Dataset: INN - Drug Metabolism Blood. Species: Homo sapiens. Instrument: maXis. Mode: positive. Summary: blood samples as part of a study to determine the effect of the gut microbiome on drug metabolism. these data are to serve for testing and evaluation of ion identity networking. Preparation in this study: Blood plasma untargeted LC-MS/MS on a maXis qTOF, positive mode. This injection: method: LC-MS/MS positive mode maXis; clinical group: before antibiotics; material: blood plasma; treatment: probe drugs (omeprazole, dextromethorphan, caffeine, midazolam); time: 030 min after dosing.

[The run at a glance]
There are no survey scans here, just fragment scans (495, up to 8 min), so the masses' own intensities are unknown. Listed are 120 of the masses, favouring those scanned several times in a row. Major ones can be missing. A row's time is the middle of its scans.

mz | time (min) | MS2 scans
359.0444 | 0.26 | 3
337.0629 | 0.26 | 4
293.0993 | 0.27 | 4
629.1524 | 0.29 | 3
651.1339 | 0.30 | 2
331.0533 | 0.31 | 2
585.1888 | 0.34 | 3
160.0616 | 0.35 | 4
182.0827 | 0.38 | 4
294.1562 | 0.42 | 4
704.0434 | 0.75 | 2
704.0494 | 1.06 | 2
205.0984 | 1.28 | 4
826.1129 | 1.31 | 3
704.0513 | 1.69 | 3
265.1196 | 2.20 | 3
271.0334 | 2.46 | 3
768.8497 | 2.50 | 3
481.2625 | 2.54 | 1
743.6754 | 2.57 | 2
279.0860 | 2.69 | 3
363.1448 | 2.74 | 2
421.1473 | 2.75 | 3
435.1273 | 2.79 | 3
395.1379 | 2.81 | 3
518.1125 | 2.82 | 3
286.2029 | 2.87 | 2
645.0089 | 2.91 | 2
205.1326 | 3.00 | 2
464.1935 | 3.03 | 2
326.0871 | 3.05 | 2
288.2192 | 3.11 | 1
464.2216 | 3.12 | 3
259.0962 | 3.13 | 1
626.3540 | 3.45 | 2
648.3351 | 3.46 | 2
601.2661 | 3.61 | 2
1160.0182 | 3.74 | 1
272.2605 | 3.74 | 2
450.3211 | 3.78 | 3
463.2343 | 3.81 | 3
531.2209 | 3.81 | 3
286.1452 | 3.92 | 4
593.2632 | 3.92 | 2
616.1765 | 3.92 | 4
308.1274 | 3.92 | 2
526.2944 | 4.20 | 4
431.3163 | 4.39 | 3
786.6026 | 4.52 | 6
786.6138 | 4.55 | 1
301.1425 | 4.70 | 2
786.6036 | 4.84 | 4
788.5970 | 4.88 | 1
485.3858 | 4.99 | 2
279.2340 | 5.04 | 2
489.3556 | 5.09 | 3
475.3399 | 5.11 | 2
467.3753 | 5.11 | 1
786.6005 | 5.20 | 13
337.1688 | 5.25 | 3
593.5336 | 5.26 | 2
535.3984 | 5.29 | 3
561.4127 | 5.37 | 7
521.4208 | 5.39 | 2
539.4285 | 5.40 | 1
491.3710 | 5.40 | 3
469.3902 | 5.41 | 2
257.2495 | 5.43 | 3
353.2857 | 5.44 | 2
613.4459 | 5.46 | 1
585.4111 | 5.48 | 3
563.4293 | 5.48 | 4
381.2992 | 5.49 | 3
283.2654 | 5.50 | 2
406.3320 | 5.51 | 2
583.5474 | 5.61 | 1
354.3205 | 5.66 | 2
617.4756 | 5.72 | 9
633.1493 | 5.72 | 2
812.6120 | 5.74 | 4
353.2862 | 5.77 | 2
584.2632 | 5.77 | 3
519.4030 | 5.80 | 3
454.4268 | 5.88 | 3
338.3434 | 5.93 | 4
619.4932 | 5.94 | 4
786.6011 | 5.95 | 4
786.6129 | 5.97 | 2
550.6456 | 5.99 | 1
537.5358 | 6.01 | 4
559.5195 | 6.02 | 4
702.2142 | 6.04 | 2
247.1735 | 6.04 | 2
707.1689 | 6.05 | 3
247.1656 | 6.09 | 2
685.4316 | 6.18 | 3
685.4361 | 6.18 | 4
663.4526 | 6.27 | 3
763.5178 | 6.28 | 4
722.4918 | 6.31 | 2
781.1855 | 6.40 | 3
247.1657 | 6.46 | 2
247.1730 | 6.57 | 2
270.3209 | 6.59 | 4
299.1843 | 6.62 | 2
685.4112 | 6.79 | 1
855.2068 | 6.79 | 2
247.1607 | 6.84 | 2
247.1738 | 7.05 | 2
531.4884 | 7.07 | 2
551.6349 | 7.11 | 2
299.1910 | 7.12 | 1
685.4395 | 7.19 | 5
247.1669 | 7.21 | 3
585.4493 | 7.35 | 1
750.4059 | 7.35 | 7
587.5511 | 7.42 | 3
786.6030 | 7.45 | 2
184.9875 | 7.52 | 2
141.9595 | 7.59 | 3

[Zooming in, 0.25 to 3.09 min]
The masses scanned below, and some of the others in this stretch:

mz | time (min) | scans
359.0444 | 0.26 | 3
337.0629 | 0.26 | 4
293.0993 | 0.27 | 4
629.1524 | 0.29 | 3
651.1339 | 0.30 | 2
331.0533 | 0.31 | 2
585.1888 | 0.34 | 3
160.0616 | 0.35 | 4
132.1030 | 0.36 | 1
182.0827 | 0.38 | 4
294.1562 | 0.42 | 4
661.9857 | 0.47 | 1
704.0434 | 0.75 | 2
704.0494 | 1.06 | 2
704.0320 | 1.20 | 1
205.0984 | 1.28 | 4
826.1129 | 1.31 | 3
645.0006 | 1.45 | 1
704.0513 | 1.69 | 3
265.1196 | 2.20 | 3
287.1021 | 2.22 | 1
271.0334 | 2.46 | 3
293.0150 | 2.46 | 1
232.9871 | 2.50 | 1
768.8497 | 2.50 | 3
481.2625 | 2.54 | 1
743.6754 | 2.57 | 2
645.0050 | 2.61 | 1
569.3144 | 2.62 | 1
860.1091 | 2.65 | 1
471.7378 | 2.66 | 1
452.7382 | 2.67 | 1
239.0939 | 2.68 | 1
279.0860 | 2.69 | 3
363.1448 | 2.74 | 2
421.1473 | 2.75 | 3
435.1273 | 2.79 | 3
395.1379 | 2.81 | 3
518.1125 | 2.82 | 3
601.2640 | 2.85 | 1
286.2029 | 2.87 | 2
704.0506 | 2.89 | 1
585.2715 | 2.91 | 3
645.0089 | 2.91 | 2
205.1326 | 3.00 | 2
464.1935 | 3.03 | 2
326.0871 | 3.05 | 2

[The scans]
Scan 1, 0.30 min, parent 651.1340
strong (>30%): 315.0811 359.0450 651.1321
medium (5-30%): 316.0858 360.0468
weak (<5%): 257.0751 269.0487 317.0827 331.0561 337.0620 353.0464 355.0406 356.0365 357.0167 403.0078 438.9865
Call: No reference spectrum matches. Ranked ion formulas (unconfirmed): C25H32O18P+ 0.23.

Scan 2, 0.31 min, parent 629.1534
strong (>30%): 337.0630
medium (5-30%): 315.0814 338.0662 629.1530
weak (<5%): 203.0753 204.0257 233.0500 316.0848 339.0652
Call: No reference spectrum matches. Ranked ion formulas (unconfirmed): C30H29O15+ 0.28.

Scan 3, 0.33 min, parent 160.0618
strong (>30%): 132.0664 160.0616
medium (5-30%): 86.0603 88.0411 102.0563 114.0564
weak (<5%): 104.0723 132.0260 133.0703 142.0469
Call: Likely formula C6H9NO4 ([M+H]+, ion C6H10NO4+).
Chance of each structure:
2-(2-oxomorpholin-4-yl)acetic acid, O=C(O)CN1CCOC(=O)C1 as [M+H]+ 11%
N-(2-hydroxyethyl)iminodiacetic acid, O=C(O)CN(CCO)CC(=O)O as [M+H-H2O]+ 7%
something else 82%
Peak assignments:
160.0616: C6H10NO4+ (precursor)
132.0664: C5H10NO3+ (loss of CO)
114.0564: C5H8NO2+ (loss of CH2O2)
102.0563: C4H8NO2+ (loss of C2H2O2)
88.0411: C3H6NO2+ (loss of C3H4O2)
86.0603: C4H8NO+ (loss of C2H2O3)

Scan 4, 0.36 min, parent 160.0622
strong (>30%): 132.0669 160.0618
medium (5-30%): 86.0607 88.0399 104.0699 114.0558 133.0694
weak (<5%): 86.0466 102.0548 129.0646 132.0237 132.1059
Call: Likely formula C6H9NO4 ([M+H]+, ion C6H10NO4+).
Chance of each structure:
2-(2-oxomorpholin-4-yl)acetic acid, O=C(O)CN1CCOC(=O)C1 as [M+H]+ 11%
N-(2-hydroxyethyl)iminodiacetic acid, O=C(O)CN(CCO)CC(=O)O as [M+H-H2O]+ 7%
something else 82%
Peak assignments:
160.0618: C6H10NO4+ (precursor)
132.0669: C5H10NO3+ (loss of CO)
114.0558: C5H8NO2+ (loss of CH2O2)
104.0699: C4H10NO2+ (loss of C2O2)
88.0399: C3H6NO2+ (loss of C3H4O2)
86.0607: C4H8NO+ (loss of C2H2O3)

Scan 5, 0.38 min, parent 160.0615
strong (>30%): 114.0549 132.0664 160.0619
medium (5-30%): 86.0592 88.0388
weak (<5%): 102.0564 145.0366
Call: Likely formula C6H9NO4 ([M+H]+, ion C6H10NO4+).
Chance of each structure:
2-(2-oxomorpholin-4-yl)acetic acid, O=C(O)CN1CCOC(=O)C1 as [M+H]+ 11%
N-(2-hydroxyethyl)iminodiacetic acid, O=C(O)CN(CCO)CC(=O)O as [M+H-H2O]+ 7%
something else 82%
Peak assignments:
160.0619: C6H10NO4+ (precursor)
132.0664: C5H10NO3+ (loss of CO)
114.0549: C5H8NO2+ (loss of CH2O2)
102.0564: C4H8NO2+ (loss of C2H2O2)
88.0388: C3H6NO2+ (loss of C3H4O2)
86.0592: C4H8NO+ (loss of C2H2O3)

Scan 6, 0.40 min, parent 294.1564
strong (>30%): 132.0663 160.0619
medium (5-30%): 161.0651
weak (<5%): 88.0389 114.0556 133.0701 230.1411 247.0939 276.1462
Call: Likely formula C12H23NO7 ([M+H]+, ion C12H24NO7+). Class: Carboxylic acids and derivatives.
Peak assignments:
160.0619: C6H10NO4+
132.0663: C5H10NO3+
114.0556: C5H8NO2+

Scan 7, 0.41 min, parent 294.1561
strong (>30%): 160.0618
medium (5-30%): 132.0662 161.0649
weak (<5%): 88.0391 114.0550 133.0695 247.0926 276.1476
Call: Likely formula C12H23NO7 ([M+H]+, ion C12H24NO7+). Class: Carboxylic acids and derivatives.
Peak assignments:
160.0618: C6H10NO4+
132.0662: C5H10NO3+

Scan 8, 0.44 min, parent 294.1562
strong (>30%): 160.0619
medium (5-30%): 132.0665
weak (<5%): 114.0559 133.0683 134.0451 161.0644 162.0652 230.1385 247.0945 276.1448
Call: Likely formula C12H23NO7 ([M+H]+, ion C12H24NO7+).
Peak assignments:
160.0619: C6H10NO4+
132.0665: C5H10NO3+

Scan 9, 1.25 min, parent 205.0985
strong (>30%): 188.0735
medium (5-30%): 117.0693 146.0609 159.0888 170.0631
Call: Likely formula C11H12N2O2 ([M+H]+, ion C11H13N2O2+).

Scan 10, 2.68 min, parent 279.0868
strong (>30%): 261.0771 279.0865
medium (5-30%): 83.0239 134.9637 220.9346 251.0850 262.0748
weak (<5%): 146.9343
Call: Tentative composition C12H16NaO6+. A better scan would help confirm this.

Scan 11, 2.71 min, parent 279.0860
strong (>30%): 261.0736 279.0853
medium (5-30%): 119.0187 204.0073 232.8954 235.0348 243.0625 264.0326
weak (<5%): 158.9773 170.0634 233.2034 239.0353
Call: Tentative composition C12H16NaO6+. A better scan would help confirm this.

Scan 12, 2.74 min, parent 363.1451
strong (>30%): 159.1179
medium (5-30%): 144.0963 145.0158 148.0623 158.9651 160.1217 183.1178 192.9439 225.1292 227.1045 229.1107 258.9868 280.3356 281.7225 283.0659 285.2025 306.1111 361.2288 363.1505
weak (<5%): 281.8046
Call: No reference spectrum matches. Ranked ion formulas (unconfirmed): C20H19N4O3+ 0.10.

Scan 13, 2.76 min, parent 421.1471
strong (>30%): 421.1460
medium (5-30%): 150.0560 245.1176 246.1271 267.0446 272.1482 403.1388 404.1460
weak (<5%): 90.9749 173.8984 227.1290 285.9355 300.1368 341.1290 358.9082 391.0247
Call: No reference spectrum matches. No confident formula. Precursor loses H2O to 403.1388, C6H8O6 to 245.1176.

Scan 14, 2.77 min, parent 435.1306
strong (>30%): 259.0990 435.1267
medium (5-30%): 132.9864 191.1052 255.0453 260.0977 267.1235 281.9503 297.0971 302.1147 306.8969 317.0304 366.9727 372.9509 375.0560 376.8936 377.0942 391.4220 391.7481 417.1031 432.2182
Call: Tentative composition C19H24NaO10+. A better scan would help confirm this.

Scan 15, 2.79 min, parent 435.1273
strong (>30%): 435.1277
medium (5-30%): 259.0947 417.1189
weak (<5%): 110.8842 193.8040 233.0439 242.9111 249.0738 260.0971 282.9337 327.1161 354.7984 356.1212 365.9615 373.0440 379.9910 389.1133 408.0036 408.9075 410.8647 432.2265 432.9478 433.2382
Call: Tentative composition C19H24NaO10+. A better scan would help confirm this.

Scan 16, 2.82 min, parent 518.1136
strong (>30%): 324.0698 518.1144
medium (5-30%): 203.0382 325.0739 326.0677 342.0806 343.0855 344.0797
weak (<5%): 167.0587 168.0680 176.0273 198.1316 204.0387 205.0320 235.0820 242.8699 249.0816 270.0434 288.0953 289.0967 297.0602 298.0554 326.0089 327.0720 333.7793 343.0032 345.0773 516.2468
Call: Tentatively 1-hydroxymidazolam beta-glucuronide, O=C(O)C1OC(OCc2ncc3n2-c2ccc(Cl)cc2C(c2ccccc2F)=NC3)C(O)C(O)C1O or a related isomer (C24H21ClFN3O7, [M+H]+).
Peak assignments:
518.1144: C24H22ClFN3O7+ (precursor)
342.0806: C18H14ClFN3O+

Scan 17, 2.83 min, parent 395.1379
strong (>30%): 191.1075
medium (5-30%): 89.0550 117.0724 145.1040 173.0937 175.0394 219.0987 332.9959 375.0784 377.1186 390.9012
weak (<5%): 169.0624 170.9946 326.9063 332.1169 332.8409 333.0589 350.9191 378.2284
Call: Ion formula C19H23O9+; adduct and structure open. A better scan would help confirm this.
Chance of each structure for C19H24O10 [M+H-H2O]+:
CC(Cc1ccc(C(C)C(=O)OC2OC(C(=O)O)C(O)C(O)C2O)cc1)C(=O)O 13%
something else 87%
Peak assignments:
333.0589: C16H13O8+
191.1075: C12H15O2+
175.0394: C10H7O3+

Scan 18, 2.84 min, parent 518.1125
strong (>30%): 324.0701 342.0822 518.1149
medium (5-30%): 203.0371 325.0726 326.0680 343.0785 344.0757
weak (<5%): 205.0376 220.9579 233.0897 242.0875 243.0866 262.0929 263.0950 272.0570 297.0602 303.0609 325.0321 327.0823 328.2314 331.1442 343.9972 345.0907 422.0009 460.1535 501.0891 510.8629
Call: Tentatively 1-hydroxymidazolam beta-glucuronide, O=C(O)C1OC(OCc2ncc3n2-c2ccc(Cl)cc2C(c2ccccc2F)=NC3)C(O)C(O)C1O or a related isomer (C24H21ClFN3O7, [M+H]+). Class: Benzodiazepines.
Peak assignments:
518.1149: C24H22ClFN3O7+ (precursor)
342.0822: C18H14ClFN3O+

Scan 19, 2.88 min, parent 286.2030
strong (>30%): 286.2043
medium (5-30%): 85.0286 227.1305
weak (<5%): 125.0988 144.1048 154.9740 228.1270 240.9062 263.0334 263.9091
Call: Ion formula C15H28NO4+; adduct and structure open. A better scan would help confirm this.
Peak assignments:
286.2043: C15H28NO4+ (precursor)
227.1305: C12H19O4+ (loss of C3H9N)
85.0286: C4H5O2+

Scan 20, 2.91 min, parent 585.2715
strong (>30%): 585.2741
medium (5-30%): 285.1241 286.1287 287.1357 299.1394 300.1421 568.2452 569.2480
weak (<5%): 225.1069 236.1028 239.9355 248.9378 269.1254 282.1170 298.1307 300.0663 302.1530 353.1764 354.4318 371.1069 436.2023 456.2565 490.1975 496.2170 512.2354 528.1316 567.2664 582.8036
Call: Tentative composition C33H37N4O6+.
Chance of each structure for C33H36N4O6 [M+H]+:
C=CC1=C(C)C(=O)NC1=Cc1[nH]c(Cc2[nH]c(C=C3NC(=O)C(C)=C3C=C)c(C)c2CCC(=O)O)c(CCC(=O)O)c1C 7%
C=Cc1c(Cc2[nH]c(C=c3[nH]c(O)c(CCC(=O)O)c3=C)c(C)c2C=C)[nH]c(C=c2[nH]c(O)c(CCC(=O)O)c2=C)c1C 7%
C=Cc1c(O)[nH]c(=Cc2[nH]c(Cc3[nH]c(C=c4[nH]c(O)c(C=C)c4=C)c(C)c3CCC(=O)O)c(CCC(=O)O)c2C)c1=C 6%
something else 80%
Peak assignments:
585.2741: C33H37N4O6+ (precursor)
568.2452: C33H34N3O6+ (loss of NH3)
567.2664: C33H35N4O5+ (loss of H2O)
496.2170: C31H30NO5+ (loss of C2H7N3O)
456.2565: C30H34NO3+
436.2023: C28H26N3O2+
371.1069: C22H15N2O4+
300.0663: C19H10NO3+
299.1394: C17H19N2O3+
286.1287: C13H20NO6+
236.1028: C11H14N3O3+
225.1069: C7H17N2O6+

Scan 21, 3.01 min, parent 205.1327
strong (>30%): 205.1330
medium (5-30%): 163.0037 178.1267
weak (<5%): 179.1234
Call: Ion formula C10H18N2NaO+; adduct and structure open. Another ion of the same compound would help confirm this.

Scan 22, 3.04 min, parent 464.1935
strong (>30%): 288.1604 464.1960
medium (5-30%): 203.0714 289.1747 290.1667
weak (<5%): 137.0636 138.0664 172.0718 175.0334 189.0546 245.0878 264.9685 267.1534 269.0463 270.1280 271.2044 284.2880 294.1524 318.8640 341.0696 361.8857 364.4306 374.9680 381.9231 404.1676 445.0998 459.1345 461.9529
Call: Likely formula C23H29NO9 ([M+H]+, ion C23H30NO9+). Class: Organooxygen compounds. A better scan would help confirm this.
Chance of each structure for C23H29NO9 [M+H]+:
COc1cc(C=CC=CC(=O)N2CCCCC2)ccc1OC1OC(C(=O)O)C(O)C(O)C1O (in silico) 18%
something else 82%
Peak assignments:
464.1960: C23H30NO9+ (precursor)
288.1604: C17H22NO3+
245.0878: C7H17O9+
203.0714: C12H11O3+

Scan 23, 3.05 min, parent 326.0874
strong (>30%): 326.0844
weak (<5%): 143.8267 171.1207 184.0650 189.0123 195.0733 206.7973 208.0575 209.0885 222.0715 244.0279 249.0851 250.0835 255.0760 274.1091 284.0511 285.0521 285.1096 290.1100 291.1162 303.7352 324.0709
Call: Likely Midazolam, Cc1ncc2n1-c1ccc(Cl)cc1C(c1ccccc1F)=NC2 or a close isomer (C18H13ClFN3, [M+H]+).

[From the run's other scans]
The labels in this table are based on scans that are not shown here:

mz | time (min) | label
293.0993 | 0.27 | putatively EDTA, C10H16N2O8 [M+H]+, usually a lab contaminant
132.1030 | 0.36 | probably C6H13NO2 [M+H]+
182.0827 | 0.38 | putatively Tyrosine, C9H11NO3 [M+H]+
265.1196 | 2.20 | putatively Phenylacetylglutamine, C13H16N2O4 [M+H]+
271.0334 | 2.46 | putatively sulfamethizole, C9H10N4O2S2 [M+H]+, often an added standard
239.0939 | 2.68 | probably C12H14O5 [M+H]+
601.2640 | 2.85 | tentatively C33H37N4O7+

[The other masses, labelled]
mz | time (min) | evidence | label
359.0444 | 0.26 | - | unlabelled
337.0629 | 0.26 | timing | probably [M+2Na-H]+ of the molecule that gives 293.0993 (putatively EDTA), usually a lab contaminant
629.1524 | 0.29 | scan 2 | unlabelled
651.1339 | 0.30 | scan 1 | unlabelled
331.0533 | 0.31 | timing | probably [M+K]+ of the molecule that gives 293.0993 (putatively EDTA), usually a lab contaminant
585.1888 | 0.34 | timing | probably [2M+H]+ of the molecule that gives 293.0993 (putatively EDTA), usually a lab contaminant
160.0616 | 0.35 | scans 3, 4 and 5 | probably C6H9NO4 [M+H]+
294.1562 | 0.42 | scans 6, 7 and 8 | probably C12H23NO7 [M+H]+
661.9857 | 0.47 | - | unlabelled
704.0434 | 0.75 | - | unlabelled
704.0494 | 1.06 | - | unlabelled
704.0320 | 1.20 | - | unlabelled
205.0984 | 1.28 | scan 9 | probably C11H12N2O2 [M+H]+
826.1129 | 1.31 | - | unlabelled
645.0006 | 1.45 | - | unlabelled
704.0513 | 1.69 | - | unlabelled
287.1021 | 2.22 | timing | probably [M+Na]+ of the molecule that gives 265.1196 (putatively Phenylacetylglutamine)
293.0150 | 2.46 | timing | probably [M+Na]+ of the molecule that gives 271.0334 (putatively sulfamethizole), often an added standard
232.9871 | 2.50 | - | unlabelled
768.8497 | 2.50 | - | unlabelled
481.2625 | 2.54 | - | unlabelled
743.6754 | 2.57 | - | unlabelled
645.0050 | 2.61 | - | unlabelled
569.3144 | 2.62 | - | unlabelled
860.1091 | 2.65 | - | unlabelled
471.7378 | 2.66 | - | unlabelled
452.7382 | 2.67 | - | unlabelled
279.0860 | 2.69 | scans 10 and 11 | tentatively C12H16NaO6+
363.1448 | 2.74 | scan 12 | unlabelled
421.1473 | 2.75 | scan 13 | unlabelled
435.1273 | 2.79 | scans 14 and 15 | tentatively C19H24NaO10+
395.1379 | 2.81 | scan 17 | probably C19H23O9+
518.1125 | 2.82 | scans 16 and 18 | tentatively 1-hydroxymidazolam beta-glucuronide or an isomer, C24H21ClFN3O7 [M+H]+
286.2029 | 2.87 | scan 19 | probably C15H28NO4+
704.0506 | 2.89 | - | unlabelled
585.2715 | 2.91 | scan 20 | tentatively C33H37N4O6+
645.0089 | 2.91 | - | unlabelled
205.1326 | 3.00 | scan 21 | probably C10H18N2NaO+
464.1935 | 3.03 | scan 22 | probably C23H29NO9 [M+H]+
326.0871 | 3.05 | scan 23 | likely Midazolam or an isomer, C18H13ClFN3 [M+H]+

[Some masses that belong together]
- At 0.27 min, 4 masses probably come from one molecule, putatively EDTA (C10H16N2O8), usually a lab contaminant: 293.0993 [M+H]+, 331.0533 [M+K]+, 337.0629 [M+2Na-H]+ and 585.1888 [2M+H]+.
- At 2.20 min, 2 masses probably come from one molecule, putatively Phenylacetylglutamine (C13H16N2O4): 265.1196 [M+H]+ and 287.1021 [M+Na]+.
- At 2.46 min, 2 masses probably come from one molecule, putatively sulfamethizole (C9H10N4O2S2), often an added standard: 271.0334 [M+H]+ and 293.0150 [M+Na]+.